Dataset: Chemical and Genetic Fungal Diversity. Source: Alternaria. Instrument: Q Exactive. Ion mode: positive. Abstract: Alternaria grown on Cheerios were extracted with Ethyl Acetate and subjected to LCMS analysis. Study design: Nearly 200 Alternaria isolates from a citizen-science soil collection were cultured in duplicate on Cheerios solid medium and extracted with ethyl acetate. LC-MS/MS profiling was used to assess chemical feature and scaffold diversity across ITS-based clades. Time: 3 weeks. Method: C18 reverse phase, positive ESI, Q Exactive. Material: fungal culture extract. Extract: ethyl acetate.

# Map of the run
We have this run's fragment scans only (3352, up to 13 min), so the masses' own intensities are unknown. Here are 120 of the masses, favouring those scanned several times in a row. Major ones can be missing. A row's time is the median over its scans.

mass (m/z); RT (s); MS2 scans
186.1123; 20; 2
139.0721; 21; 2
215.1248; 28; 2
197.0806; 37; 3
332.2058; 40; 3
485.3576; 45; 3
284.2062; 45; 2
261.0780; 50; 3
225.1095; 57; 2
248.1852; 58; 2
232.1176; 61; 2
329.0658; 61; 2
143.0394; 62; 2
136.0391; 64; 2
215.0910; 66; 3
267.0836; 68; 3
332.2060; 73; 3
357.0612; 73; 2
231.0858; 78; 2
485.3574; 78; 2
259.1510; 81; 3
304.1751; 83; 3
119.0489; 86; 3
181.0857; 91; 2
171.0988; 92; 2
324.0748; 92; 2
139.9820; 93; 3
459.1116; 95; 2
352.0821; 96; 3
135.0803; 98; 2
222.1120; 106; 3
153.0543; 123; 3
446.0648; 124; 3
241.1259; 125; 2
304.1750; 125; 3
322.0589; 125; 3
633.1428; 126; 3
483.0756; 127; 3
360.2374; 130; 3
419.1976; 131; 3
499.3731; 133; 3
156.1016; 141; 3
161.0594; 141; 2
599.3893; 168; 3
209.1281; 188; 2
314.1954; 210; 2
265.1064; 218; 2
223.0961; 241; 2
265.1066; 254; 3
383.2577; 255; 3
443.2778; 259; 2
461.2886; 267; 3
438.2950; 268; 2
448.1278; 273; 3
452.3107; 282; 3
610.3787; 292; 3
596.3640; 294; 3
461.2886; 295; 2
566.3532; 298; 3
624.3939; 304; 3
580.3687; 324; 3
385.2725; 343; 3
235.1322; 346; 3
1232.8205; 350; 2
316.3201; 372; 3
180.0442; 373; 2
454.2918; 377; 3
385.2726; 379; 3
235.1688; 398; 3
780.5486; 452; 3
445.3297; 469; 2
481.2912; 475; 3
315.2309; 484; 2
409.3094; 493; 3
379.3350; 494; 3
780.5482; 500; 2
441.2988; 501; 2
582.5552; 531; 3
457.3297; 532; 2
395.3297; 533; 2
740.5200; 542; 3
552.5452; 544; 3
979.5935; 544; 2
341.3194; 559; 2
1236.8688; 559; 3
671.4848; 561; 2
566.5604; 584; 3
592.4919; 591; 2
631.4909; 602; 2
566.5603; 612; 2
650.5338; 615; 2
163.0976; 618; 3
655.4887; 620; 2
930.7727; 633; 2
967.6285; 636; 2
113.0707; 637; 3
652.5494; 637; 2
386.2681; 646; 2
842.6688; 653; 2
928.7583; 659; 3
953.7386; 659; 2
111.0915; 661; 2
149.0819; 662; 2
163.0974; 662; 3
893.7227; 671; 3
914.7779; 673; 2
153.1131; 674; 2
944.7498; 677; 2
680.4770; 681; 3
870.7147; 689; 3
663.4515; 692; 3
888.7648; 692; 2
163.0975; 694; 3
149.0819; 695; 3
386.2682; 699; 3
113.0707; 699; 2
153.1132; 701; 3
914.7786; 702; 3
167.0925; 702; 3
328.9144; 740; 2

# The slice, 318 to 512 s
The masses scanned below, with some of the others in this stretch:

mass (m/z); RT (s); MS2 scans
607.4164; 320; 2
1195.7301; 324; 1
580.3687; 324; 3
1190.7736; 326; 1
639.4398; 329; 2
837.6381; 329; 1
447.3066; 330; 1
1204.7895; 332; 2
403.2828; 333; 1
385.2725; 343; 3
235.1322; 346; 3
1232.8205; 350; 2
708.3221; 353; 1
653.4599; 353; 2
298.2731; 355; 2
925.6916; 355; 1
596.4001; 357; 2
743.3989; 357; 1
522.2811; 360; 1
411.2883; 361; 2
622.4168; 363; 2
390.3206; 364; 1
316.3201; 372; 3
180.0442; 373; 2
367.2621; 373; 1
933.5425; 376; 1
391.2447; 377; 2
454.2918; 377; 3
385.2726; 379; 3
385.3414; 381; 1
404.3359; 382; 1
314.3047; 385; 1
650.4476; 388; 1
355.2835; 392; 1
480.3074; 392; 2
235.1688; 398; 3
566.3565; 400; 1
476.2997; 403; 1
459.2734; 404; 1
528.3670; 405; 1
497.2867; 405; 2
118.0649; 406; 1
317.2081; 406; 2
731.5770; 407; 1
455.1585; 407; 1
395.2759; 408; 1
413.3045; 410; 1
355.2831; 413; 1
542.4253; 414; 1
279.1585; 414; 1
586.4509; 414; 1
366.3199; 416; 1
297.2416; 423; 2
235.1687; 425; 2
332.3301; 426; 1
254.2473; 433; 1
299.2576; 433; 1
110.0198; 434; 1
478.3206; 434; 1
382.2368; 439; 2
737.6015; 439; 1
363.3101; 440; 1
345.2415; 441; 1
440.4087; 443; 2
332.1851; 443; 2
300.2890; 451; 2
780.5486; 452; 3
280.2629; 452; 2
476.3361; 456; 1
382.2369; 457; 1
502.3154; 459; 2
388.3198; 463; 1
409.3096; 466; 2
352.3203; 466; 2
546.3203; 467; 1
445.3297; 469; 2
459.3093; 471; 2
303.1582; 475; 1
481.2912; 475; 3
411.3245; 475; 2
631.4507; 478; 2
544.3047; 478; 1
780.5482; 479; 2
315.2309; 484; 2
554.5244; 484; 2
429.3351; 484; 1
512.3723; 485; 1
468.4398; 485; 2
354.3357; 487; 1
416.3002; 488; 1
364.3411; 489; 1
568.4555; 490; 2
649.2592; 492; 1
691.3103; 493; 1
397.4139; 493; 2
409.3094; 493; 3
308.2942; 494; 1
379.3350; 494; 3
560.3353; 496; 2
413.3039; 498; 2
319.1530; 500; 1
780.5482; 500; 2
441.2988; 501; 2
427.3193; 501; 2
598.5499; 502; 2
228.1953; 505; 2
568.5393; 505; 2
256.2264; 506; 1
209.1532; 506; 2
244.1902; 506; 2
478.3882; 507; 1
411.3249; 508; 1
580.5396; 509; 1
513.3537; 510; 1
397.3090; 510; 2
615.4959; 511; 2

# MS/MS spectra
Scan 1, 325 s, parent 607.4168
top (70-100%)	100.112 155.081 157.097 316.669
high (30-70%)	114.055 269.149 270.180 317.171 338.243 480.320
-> Ion formula C31H55N6O6+; adduct and structure open.
Fragment ions: m/z 480.320 C29H42N3O3+ | m/z 338.243 C18H32N3O3+ | m/z 270.180 C13H24N3O3+ | m/z 269.149 C13H21N2O4+ | m/z 157.097 C7H13N2O2+ | m/z 155.081 C7H11N2O2+ | m/z 114.055 C5H8NO2+ | m/z 100.112 C6H14N+

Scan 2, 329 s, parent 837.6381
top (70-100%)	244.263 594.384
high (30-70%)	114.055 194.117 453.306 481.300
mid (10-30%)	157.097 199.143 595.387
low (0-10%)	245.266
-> Small ions: 157.097 C7H13N2O2+, 114.055 C5H8NO2+. Formula: undetermined. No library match.

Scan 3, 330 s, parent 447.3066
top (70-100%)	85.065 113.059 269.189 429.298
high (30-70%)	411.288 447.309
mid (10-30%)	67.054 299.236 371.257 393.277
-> Small ions: 113.059 C6H9O2+, 85.065 C5H9O+, 67.054 C5H7+. Formula: undetermined. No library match.

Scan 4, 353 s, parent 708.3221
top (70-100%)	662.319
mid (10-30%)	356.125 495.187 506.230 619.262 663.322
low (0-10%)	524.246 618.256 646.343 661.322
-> Best formula C36H44F2N7O4P as [M+H]+; not identified further.
Fragment ions: m/z 619.262 C34H38F2N4O3P+ (C2H7N3O lost)

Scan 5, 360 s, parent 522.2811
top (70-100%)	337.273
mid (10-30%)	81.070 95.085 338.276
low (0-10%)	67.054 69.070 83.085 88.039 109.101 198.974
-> Ion formula C24H45NO9P+; adduct and structure open.
Fragment ions: m/z 337.273 C21H37O3+ (C3H8NO6P lost) | m/z 109.101 C8H13+ | m/z 95.085 C7H11+ | m/z 88.039 C3H6NO2+ | m/z 83.085 C6H11+ | m/z 81.070 C6H9+ | m/z 69.070 C5H9+ | m/z 67.054 C5H7+

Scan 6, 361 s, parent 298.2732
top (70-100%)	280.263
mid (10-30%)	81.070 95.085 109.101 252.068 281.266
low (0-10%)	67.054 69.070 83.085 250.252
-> Likely formula C18H35NO2 ([M+H]+, ion C18H36NO2+).
Fragment ions: m/z 280.263 C18H34NO+ (H2O lost) | m/z 250.252 C17H32N+ (CH4O2 lost) | m/z 109.101 C8H13+ (C10H23NO2 lost) | m/z 95.085 C7H11+ | m/z 83.085 C6H11+ | m/z 81.070 C6H9+ | m/z 69.070 C5H9+ | m/z 67.054 C5H7+

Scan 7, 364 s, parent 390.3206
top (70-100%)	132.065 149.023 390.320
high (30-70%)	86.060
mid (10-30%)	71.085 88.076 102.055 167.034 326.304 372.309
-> Likely formula C21H43NO5 ([M+H]+, ion C21H44NO5+).
Fragment ions: m/z 390.320 C21H44NO5+ precursor | m/z 372.309 C21H42NO4+ (H2O lost) | m/z 326.304 C20H40NO2+ (CH2O2 + H2O lost) | m/z 132.065 C5H10NO3+ | m/z 102.055 C4H8NO2+ | m/z 88.076 C4H10NO+ | m/z 86.060 C4H8NO+ | m/z 71.085 C5H11+

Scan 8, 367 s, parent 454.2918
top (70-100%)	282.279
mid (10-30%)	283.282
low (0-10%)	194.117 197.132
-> Likely GPNAE 16:0, CCCCCCCCCCCCCCCC(=O)NCCOP(=O)(O)OCC(O)CO or a close isomer (C21H44NO7P, [M+H]+). A better scan would help confirm this.
Fragment ions: m/z 282.279 C18H36NO+ (C3H9O6P lost)

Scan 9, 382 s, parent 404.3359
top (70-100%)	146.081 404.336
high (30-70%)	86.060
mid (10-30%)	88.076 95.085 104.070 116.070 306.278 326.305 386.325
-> Ion formula C22H46NO5+; adduct and structure open.
Fragment ions: m/z 404.336 C22H46NO5+ precursor | m/z 386.325 C22H44NO4+ (H2O lost) | m/z 326.305 C20H40NO2+ (C2H6O3 lost) | m/z 306.278 C20H36NO+ | m/z 146.081 C6H12NO3+ | m/z 116.070 C5H10NO2+ | m/z 104.070 C4H10NO2+ | m/z 95.085 C7H11+ | m/z 88.076 C4H10NO+ | m/z 86.060 C4H8NO+

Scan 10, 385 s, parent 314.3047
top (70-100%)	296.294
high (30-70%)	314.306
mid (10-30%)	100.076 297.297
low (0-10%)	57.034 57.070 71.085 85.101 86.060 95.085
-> Likely formula C19H39NO2 ([M+H]+, ion C19H40NO2+).
Fragment ions: m/z 314.306 C19H40NO2+ precursor | m/z 296.294 C19H38NO+ (H2O lost) | m/z 100.076 C5H10NO+ | m/z 86.060 C4H8NO+ | m/z 71.085 C5H11+ | m/z 57.070 C4H9+

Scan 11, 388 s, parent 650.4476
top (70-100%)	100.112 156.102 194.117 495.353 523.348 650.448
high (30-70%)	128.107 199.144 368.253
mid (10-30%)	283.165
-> Likely formula C34H59N5O7 ([M+H]+, ion C34H60N5O7+).
Fragment ions: m/z 650.448 C34H60N5O7+ precursor | m/z 523.348 C27H47N4O6+ (C7H13NO lost) | m/z 495.353 C26H47N4O5+ (C8H13NO2 lost) | m/z 368.253 C19H34N3O4+ | m/z 283.165 C14H23N2O4+ | m/z 199.144 C10H19N2O2+ | m/z 194.117 C11H16NO2+ | m/z 156.102 C8H14NO2+ | m/z 128.107 C7H14NO+ | m/z 100.112 C6H14N+

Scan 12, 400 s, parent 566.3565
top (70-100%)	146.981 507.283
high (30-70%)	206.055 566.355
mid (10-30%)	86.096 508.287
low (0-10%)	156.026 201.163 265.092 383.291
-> Ion formula probably C29H54NNaO6P+. Another ion of the same compound would help confirm this.
Fragment ions: m/z 566.355 C29H54NNaO6P+ precursor | m/z 507.283 C26H45NaO6P+ (C3H9N lost) | m/z 206.055 C5H14NNaO4P+ | m/z 201.163 C15H21+ | m/z 146.981 C2H5NaO4P+ | m/z 86.096 C5H12N+

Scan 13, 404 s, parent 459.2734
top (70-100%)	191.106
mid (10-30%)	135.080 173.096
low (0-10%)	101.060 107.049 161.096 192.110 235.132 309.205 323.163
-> [M+H]+ of C27H38O6, probably CCCCOCCOCC(O)COc1ccc(C(C)(C)c2ccc(OCC3CO3)cc2)cc1.
Structure candidates for C27H38O6 [M+H]+, most likely first: CCCCOCCOCC(O)COc1ccc(C(C)(C)c2ccc(OCC3CO3)cc2)cc1 (71%) | not listed (29%)
Fragment ions: m/z 309.205 C18H29O4+ (C9H10O2 lost) | m/z 191.106 C12H15O2+ | m/z 173.096 C12H13O+ | m/z 135.080 C9H11O+

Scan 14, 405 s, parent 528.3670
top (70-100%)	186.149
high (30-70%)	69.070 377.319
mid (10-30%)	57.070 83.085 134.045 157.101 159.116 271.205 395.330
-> Ion formula probably C32H50NO5+. Another ion of the same compound would help confirm this.
Fragment ions: m/z 395.330 C28H43O+ (C4H7NO4 lost) | m/z 377.319 C28H41+ (C4H9NO5 lost) | m/z 271.205 C19H27O+ | m/z 186.149 C10H20NO2+ | m/z 159.116 C12H15+ | m/z 157.101 C12H13+ | m/z 134.045 C4H8NO4+ | m/z 83.085 C6H11+ | m/z 69.070 C5H9+ | m/z 57.070 C4H9+

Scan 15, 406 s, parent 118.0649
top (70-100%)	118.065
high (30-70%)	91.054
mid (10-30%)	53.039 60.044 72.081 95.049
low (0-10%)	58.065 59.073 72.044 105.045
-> Ion formula probably C8H8N+.

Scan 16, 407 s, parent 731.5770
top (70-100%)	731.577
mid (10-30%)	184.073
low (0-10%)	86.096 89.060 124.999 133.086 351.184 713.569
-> Small ions: 89.060 C4H9O2+, 86.096 C5H12N+. Formula: undetermined. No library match.

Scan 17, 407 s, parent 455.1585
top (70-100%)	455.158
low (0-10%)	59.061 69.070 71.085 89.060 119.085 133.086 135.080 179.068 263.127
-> Ion formula probably C24H29ClNaO5+.
Fragment ions: m/z 455.158 C24H29ClNaO5+ precursor | m/z 263.127 C15H19O4+ (C9H10ClNaO lost) | m/z 179.068 C8H12NaO3+ | m/z 135.080 C9H11O+ | m/z 119.085 C9H11+ | m/z 71.085 C5H11+ | m/z 69.070 C5H9+

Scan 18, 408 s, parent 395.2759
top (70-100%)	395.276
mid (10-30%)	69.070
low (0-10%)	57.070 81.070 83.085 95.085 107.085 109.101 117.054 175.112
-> Ion formula probably C21H40NaO5+. A better scan would help confirm this.
Fragment ions: m/z 395.276 C21H40NaO5+ precursor | m/z 175.112 C12H15O+ | m/z 117.054 C5H9O3+ | m/z 109.101 C8H13+ | m/z 107.085 C8H11+ | m/z 95.085 C7H11+ | m/z 83.085 C6H11+ | m/z 81.070 C6H9+ | m/z 69.070 C5H9+ | m/z 57.070 C4H9+

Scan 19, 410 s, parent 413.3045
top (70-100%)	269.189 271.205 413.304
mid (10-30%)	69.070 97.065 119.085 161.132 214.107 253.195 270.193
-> Likely formula C27H40O3 ([M+H]+, ion C27H41O3+).
Fragment ions: m/z 413.304 C27H41O3+ precursor | m/z 271.205 C19H27O+ (C8H14O2 lost) | m/z 269.189 C19H25O+ (C8H16O2 lost) | m/z 253.195 C19H25+ (C8H16O3 lost) | m/z 161.132 C12H17+ | m/z 119.085 C9H11+ | m/z 97.065 C6H9O+ | m/z 69.070 C5H9+

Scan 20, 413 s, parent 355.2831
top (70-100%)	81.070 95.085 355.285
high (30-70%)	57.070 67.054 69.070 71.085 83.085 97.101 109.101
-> Likely formula C21H38O4 ([M+H]+, ion C21H39O4+). Likely class: Fatty Acyls.
Fragment ions: m/z 355.285 C21H39O4+ precursor | m/z 109.101 C8H13+ | m/z 97.101 C7H13+ | m/z 95.085 C7H11+ | m/z 83.085 C6H11+ | m/z 81.070 C6H9+ | m/z 71.085 C5H11+ | m/z 69.070 C5H9+ | m/z 67.054 C5H7+ | m/z 57.070 C4H9+

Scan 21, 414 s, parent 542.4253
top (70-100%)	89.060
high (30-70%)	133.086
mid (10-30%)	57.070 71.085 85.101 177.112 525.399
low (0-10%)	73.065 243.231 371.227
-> Ion formula C27H60NO9+; adduct and structure open.
Fragment ions: m/z 525.399 C27H57O9+ (NH3 lost) | m/z 371.227 C16H35O9+ (C11H25N lost) | m/z 243.231 C15H31O2+ | m/z 177.112 C8H17O4+ | m/z 133.086 C6H13O3+ | m/z 89.060 C4H9O2+ | m/z 85.101 C6H13+ | m/z 73.065 C4H9O+ | m/z 71.085 C5H11+ | m/z 57.070 C4H9+

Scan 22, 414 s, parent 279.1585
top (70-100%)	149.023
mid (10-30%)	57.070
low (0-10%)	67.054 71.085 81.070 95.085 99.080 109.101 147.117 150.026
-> Tentatively Dibutyl phthalate, CCCCOC(=O)c1ccccc1C(=O)OCCCC or a related isomer (C16H22O4, [M+H]+).
Fragment ions: m/z 149.023 C8H5O3+ (C8H18O lost) | m/z 99.080 C6H11O+ (C10H12O3 lost) | m/z 95.085 C7H11+ (C9H12O4 lost) | m/z 81.070 C6H9+ (C10H14O4 lost) | m/z 71.085 C5H11+ | m/z 67.054 C5H7+ | m/z 57.070 C4H9+

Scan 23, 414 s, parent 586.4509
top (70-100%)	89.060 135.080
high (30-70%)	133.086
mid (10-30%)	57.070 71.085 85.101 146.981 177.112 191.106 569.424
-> Ion formula C29H64NO10+; adduct and structure open.
Fragment ions: m/z 569.424 C29H61O10+ (NH3 lost) | m/z 191.106 C12H15O2+ | m/z 177.112 C8H17O4+ | m/z 135.080 C9H11O+ | m/z 133.086 C6H13O3+ | m/z 89.060 C4H9O2+ | m/z 85.101 C6H13+ | m/z 71.085 C5H11+ | m/z 57.070 C4H9+

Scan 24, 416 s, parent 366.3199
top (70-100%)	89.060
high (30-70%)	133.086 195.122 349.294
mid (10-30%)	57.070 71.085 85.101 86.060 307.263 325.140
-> Likely formula C19H40O5 ([M+NH4]+, ion C19H44NO5+). Likely class: Organooxygen compounds.
Structure candidates for C19H40O5 [M+NH4]+, most likely first: 2-[2-[2-(2-undecoxyethoxy)ethoxy]ethoxy]ethanol, CCCCCCCCCCCOCCOCCOCCOCCO (50%) | 2-[2-[2-[2-(9-methyldecoxy)ethoxy]ethoxy]ethoxy]ethanol, CC(C)CCCCCCCCOCCOCCOCCOCCO (4%) | not listed (46%)
Fragment ions: m/z 349.294 C19H41O5+ (NH3 lost) | m/z 195.122 C8H19O5+ (C11H25N lost) | m/z 85.101 C6H13+ | m/z 71.085 C5H11+ | m/z 57.070 C4H9+

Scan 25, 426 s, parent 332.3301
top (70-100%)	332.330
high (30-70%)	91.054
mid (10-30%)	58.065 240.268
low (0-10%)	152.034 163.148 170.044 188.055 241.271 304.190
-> Benzyl-dimethyl-tetradecylammonium, CCCCCCCCCCCCCC[N+](C)(C)Cc1ccccc1 or a close isomer (C23H42N, [M]+).
Fragment ions: m/z 332.330 C23H42N+ precursor | m/z 240.268 C16H34N+ (C7H8 lost) | m/z 163.148 C12H19+ (C11H23N lost) | m/z 91.054 C7H7+ | m/z 58.065 C3H8N+

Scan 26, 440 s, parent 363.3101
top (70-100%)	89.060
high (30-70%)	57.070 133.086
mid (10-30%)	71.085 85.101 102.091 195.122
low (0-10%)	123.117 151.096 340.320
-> Likely 3,6,9,12-Tetraoxatetracosan-1-ol, CCCCCCCCCCCCOCCOCCOCCOCCO or a close isomer (C20H42O5, [M+H]+).
Fragment ions: m/z 195.122 C8H19O5+ (C12H24 lost) | m/z 151.096 C6H15O4+ | m/z 123.117 C9H15+ | m/z 85.101 C6H13+ | m/z 71.085 C5H11+ | m/z 57.070 C4H9+

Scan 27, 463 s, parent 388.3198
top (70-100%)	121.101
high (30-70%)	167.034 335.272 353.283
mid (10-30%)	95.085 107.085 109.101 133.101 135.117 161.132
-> Likely formula C25H38O2 ([M+NH4]+, ion C25H42NO2+).
Fragment ions: m/z 353.283 C25H37O+ (H2O + NH3 lost) | m/z 335.272 C25H35+ (2 H2O + NH3 lost) | m/z 161.132 C12H17+ | m/z 135.117 C10H15+ | m/z 133.101 C10H13+ | m/z 121.101 C9H13+ | m/z 109.101 C8H13+ | m/z 107.085 C8H11+ | m/z 95.085 C7H11+

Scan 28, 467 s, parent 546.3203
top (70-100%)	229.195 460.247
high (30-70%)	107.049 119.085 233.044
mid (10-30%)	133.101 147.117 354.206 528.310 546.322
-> Likely formula C34H43NO5 ([M+H]+, ion C34H44NO5+).
Fragment ions: m/z 546.322 C34H44NO5+ precursor | m/z 528.310 C34H42NO4+ (H2O lost) | m/z 460.247 C29H34NO4+ (C5H10O lost) | m/z 354.206 C22H28NO3+ (C12H16O2 lost) | m/z 233.044 C12H9O5+ | m/z 229.195 C17H25+ | m/z 147.117 C11H15+ | m/z 133.101 C10H13+ | m/z 119.085 C9H11+ | m/z 107.049 C7H7O+

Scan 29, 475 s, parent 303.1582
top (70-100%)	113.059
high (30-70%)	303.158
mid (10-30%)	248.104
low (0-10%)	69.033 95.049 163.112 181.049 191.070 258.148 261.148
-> Likely formula C18H22O4 ([M+H]+, ion C18H23O4+).
Structure candidates for C18H22O4 [M+H]+, most likely first: Solanapyrone A, COc1cc(C2C(C)C=CC3CCCCC32)oc(=O)c1C=O (15%) | prosolanapyrone III, CC=CC=CCCCCC=Cc1cc(OC)c(C=O)c(=O)o1 (10%) | C=C1CCC(=C(C)C)CC1CC1=C(O)C(=O)C(OC)=CC1=O (4%) | not listed (71%)
Fragment ions: m/z 303.158 C18H23O4+ precursor | m/z 248.104 C14H16O4+• | m/z 181.049 C9H9O4+ (C9H14 lost) | m/z 113.059 C6H9O2+ (C12H14O2 lost) | m/z 95.049 C6H7O+

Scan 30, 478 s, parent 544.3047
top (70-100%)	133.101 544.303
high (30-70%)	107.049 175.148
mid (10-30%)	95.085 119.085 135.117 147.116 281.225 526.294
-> Ion formula C34H42NO5+; adduct and structure open.
Fragment ions: m/z 544.303 C34H42NO5+ precursor | m/z 526.294 C34H40NO4+ (H2O lost) | m/z 281.225 C21H29+ | m/z 175.148 C13H19+ | m/z 147.116 C11H15+ | m/z 135.117 C10H15+ | m/z 133.101 C10H13+ | m/z 119.085 C9H11+ | m/z 107.049 C7H7O+ | m/z 95.085 C7H11+

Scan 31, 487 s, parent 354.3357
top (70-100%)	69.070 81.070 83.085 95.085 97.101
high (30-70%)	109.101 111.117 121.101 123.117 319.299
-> Ion formula C22H44NO2+; adduct and structure open.
Fragment ions: m/z 319.299 C22H39O+ (H2O + NH3 lost) | m/z 123.117 C9H15+ | m/z 121.101 C9H13+ | m/z 111.117 C8H15+ | m/z 109.101 C8H13+ | m/z 97.101 C7H13+ | m/z 95.085 C7H11+ | m/z 83.085 C6H11+ | m/z 81.070 C6H9+ | m/z 69.070 C5H9+

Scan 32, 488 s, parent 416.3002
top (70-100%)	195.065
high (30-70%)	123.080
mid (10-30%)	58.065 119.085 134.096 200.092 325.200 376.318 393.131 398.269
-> Ion formula probably C22H42NO6+. This spectrum alone may not be enough to confirm it.
Fragment ions: m/z 200.092 C9H14NO4+ | m/z 195.065 C10H11O4+ | m/z 123.080 C8H11O+ | m/z 119.085 C9H11+

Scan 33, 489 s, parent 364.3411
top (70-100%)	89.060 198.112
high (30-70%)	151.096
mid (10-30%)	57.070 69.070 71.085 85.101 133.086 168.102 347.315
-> Likely formula C20H42O4 ([M+NH4]+, ion C20H46NO4+).
Structure candidates for C20H42O4 [M+NH4]+, most likely first: 2-[2-(2-tetradecoxyethoxy)ethoxy]ethanol, CCCCCCCCCCCCCCOCCOCCOCCO (44%) | not listed (56%)
Fragment ions: m/z 347.315 C20H43O4+ (NH3 lost) | m/z 151.096 C6H15O4+ | m/z 85.101 C6H13+ | m/z 71.085 C5H11+ | m/z 69.070 C5H9+ | m/z 57.070 C4H9+

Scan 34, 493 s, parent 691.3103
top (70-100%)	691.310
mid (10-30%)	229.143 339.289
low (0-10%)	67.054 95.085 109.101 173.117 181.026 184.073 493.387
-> Small ions: 173.117 C9H17O3+, 109.101 C8H13+, 95.085 C7H11+, 67.054 C5H7+. Formula: undetermined. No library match.

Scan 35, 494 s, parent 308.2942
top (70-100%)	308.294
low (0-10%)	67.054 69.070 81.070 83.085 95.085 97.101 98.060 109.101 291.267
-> Ion formula C20H38NO+; adduct and structure open. Possibly formed in the source.
Fragment ions: m/z 308.294 C20H38NO+ precursor | m/z 291.267 C20H35O+ (NH3 lost) | m/z 109.101 C8H13+ (C12H25NO lost) | m/z 98.060 C5H8NO+ | m/z 97.101 C7H13+ | m/z 95.085 C7H11+ | m/z 83.085 C6H11+ | m/z 81.070 C6H9+ | m/z 69.070 C5H9+ | m/z 67.054 C5H7+

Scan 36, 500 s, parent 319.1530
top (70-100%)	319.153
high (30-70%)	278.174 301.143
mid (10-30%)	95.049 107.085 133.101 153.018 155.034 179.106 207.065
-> Likely formula C18H22O5 ([M+H]+, ion C18H23O5+).
Fragment ions: m/z 319.153 C18H23O5+ precursor | m/z 301.143 C18H21O4+ (H2O lost) | m/z 207.065 C11H11O4+ (C7H12O lost) | m/z 179.106 C11H15O2+ (C7H8O3 lost) | m/z 155.034 C7H7O4+ (C11H16O lost) | m/z 153.018 C7H5O4+ (C11H18O lost) | m/z 133.101 C10H13+ (C8H10O5 lost) | m/z 107.085 C8H11+ | m/z 95.049 C6H7O+

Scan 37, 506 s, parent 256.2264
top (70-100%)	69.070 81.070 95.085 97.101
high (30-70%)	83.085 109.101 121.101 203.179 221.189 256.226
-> Ion formula C15H30NO2+; adduct and structure open.
Fragment ions: m/z 256.226 C15H30NO2+ precursor | m/z 221.189 C15H25O+ (H2O + NH3 lost) | m/z 203.179 C15H23+ (2 H2O + NH3 lost) | m/z 121.101 C9H13+ | m/z 109.101 C8H13+ (C7H17NO2 lost) | m/z 97.101 C7H13+ (C8H17NO2 lost) | m/z 95.085 C7H11+ (C8H19NO2 lost) | m/z 83.085 C6H11+ (C9H19NO2 lost) | m/z 81.070 C6H9+ (C9H21NO2 lost) | m/z 69.070 C5H9+ (C10H21NO2 lost)

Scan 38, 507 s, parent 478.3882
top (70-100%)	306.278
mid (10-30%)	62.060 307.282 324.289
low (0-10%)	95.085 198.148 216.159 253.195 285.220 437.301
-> Ion formula C29H52NO4+; adduct and structure open.
Fragment ions: m/z 324.289 C20H38NO2+ (C9H14O2 lost) | m/z 306.278 C20H36NO+ (C9H16O3 lost) | m/z 198.148 C11H20NO2+ | m/z 62.060 C2H8NO+

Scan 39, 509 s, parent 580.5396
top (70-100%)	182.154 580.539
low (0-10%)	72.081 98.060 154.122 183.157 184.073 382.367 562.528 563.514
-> Level 4: C35H69N3O3 | [M+H]+.
Fragment ions: m/z 580.539 C35H70N3O3+ precursor | m/z 382.367 C24H48NO2+ (C11H22N2O lost) | m/z 182.154 C11H20NO+ | m/z 98.060 C5H8NO+

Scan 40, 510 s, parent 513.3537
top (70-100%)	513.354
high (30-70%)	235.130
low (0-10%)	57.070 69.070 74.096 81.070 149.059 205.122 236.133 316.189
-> Ion formula C30H50NaO5+; adduct and structure open. Another ion of the same compound would help confirm this.
Fragment ions: m/z 513.354 C30H50NaO5+ precursor | m/z 235.130 C12H20NaO3+ | m/z 205.122 C13H17O2+ | m/z 149.059 C9H9O2+ | m/z 81.070 C6H9+

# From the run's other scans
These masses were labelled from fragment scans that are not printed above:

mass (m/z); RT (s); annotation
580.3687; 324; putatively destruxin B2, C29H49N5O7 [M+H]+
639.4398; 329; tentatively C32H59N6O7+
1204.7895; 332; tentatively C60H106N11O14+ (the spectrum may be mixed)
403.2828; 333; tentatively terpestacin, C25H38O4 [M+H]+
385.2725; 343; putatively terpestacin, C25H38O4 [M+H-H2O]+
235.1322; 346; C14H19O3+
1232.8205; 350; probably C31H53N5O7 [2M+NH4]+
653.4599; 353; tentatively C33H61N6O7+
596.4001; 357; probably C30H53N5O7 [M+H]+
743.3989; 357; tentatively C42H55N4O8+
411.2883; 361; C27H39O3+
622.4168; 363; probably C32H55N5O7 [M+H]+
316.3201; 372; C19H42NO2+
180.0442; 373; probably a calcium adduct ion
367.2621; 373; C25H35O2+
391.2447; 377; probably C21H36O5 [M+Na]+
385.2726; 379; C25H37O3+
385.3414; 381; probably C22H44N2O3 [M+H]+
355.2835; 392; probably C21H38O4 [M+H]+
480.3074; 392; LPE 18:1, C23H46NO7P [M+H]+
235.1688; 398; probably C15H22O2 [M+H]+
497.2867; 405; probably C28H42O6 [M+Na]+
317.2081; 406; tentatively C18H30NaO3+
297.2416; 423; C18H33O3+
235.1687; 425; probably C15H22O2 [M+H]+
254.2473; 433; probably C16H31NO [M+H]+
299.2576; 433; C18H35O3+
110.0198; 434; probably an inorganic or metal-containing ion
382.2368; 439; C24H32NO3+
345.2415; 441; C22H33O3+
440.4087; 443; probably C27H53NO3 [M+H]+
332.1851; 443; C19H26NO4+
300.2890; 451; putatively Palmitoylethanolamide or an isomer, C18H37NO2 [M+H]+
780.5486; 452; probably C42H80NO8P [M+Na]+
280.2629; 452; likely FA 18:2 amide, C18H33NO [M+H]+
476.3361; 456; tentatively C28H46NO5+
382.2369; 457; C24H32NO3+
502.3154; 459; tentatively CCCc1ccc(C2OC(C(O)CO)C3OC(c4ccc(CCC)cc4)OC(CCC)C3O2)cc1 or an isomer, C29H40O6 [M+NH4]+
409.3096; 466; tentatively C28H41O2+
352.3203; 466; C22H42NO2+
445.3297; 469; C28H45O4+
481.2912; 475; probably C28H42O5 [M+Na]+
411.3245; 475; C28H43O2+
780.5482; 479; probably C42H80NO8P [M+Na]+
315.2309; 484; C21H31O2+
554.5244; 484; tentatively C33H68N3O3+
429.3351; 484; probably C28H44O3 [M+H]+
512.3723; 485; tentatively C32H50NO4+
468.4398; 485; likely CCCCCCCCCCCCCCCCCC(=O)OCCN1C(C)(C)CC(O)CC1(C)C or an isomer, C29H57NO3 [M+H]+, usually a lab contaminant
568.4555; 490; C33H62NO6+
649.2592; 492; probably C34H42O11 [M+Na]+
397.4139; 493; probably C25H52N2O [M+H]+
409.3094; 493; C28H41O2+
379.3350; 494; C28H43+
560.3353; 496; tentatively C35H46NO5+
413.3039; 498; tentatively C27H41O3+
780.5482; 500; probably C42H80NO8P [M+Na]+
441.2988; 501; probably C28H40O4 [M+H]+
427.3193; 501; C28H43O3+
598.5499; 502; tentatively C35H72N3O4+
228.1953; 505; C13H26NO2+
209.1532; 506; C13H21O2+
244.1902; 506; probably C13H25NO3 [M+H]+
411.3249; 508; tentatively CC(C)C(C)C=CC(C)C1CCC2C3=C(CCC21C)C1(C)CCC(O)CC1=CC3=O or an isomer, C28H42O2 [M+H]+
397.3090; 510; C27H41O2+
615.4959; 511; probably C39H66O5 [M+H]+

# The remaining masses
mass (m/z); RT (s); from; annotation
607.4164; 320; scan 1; C31H55N6O6+
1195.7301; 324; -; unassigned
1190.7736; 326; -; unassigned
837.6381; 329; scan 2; unassigned
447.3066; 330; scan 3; unassigned
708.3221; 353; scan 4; probably C36H44F2N7O4P [M+H]+
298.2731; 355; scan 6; probably C18H35NO2 [M+H]+
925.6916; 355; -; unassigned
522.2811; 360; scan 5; C24H45NO9P+
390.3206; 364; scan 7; probably C21H43NO5 [M+H]+
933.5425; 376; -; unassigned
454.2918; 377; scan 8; likely GPNAE 16:0 or an isomer, C21H44NO7P [M+H]+
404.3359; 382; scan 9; C22H46NO5+
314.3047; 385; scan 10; probably C19H39NO2 [M+H]+
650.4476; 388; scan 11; probably C34H59N5O7 [M+H]+
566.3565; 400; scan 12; tentatively C29H54NNaO6P+
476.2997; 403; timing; probably [M+NH4]+ of the molecule that gives 459.2734 (C27H38O6), usually a lab contaminant
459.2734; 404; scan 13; likely CCCCOCCOCC(O)COc1ccc(C(C)(C)c2ccc(OCC3CO3)cc2)cc1, C27H38O6 [M+H]+, usually a lab contaminant
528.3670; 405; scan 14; tentatively C32H50NO5+
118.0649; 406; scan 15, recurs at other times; tentatively C8H8N+ (perhaps background, or a peak's tail)
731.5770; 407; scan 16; unassigned
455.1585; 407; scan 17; tentatively C24H29ClNaO5+
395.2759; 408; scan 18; tentatively C21H40NaO5+
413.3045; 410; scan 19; probably C27H40O3 [M+H]+
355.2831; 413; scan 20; probably C21H38O4 [M+H]+
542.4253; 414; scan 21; C27H60NO9+
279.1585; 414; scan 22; tentatively Dibutyl phthalate or an isomer, C16H22O4 [M+H]+, usually a lab contaminant
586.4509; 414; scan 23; C29H64NO10+
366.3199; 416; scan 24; probably C19H40O5 [M+NH4]+
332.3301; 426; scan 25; Benzyl-dimethyl-tetradecylammonium or an isomer, C23H42N [M]+, usually a lab contaminant
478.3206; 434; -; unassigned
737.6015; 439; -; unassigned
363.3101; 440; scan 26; likely 3,6,9,12-Tetraoxatetracosan-1-ol or an isomer, C20H42O5 [M+H]+, usually a lab contaminant
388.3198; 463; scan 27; probably C25H38O2 [M+NH4]+
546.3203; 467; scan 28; probably C34H43NO5 [M+H]+
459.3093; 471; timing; probably [M+H]+ of the molecule that gives 481.2912 (C28H42O5)
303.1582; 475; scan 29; probably C18H22O4 [M+H]+
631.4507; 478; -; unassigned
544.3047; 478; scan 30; C34H42NO5+
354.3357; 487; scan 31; C22H44NO2+
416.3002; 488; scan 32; tentatively C22H42NO6+
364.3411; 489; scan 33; probably C20H42O4 [M+NH4]+
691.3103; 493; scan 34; unassigned
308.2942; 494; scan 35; C20H38NO+
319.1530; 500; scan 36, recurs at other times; probably C18H22O5 [M+H]+ (perhaps background, or a peak's tail)
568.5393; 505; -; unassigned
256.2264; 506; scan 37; C15H30NO2+
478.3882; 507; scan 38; C29H52NO4+
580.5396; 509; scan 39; probably C35H69N3O3 [M+H]+
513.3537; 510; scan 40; probably C30H50NaO5+

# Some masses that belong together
- At 404 s, 2 masses probably come from one molecule, likely CCCCOCCOCC(O)COc1ccc(C(C)(C)c2ccc(OCC3CO3)cc2)cc1 (C27H38O6), usually a lab contaminant: 459.2734 [M+H]+ and 476.2997 [M+NH4]+.
- At 475 s, 2 masses probably come from one molecule, C28H42O5: 481.2912 [M+Na]+ and 459.3093 [M+H]+.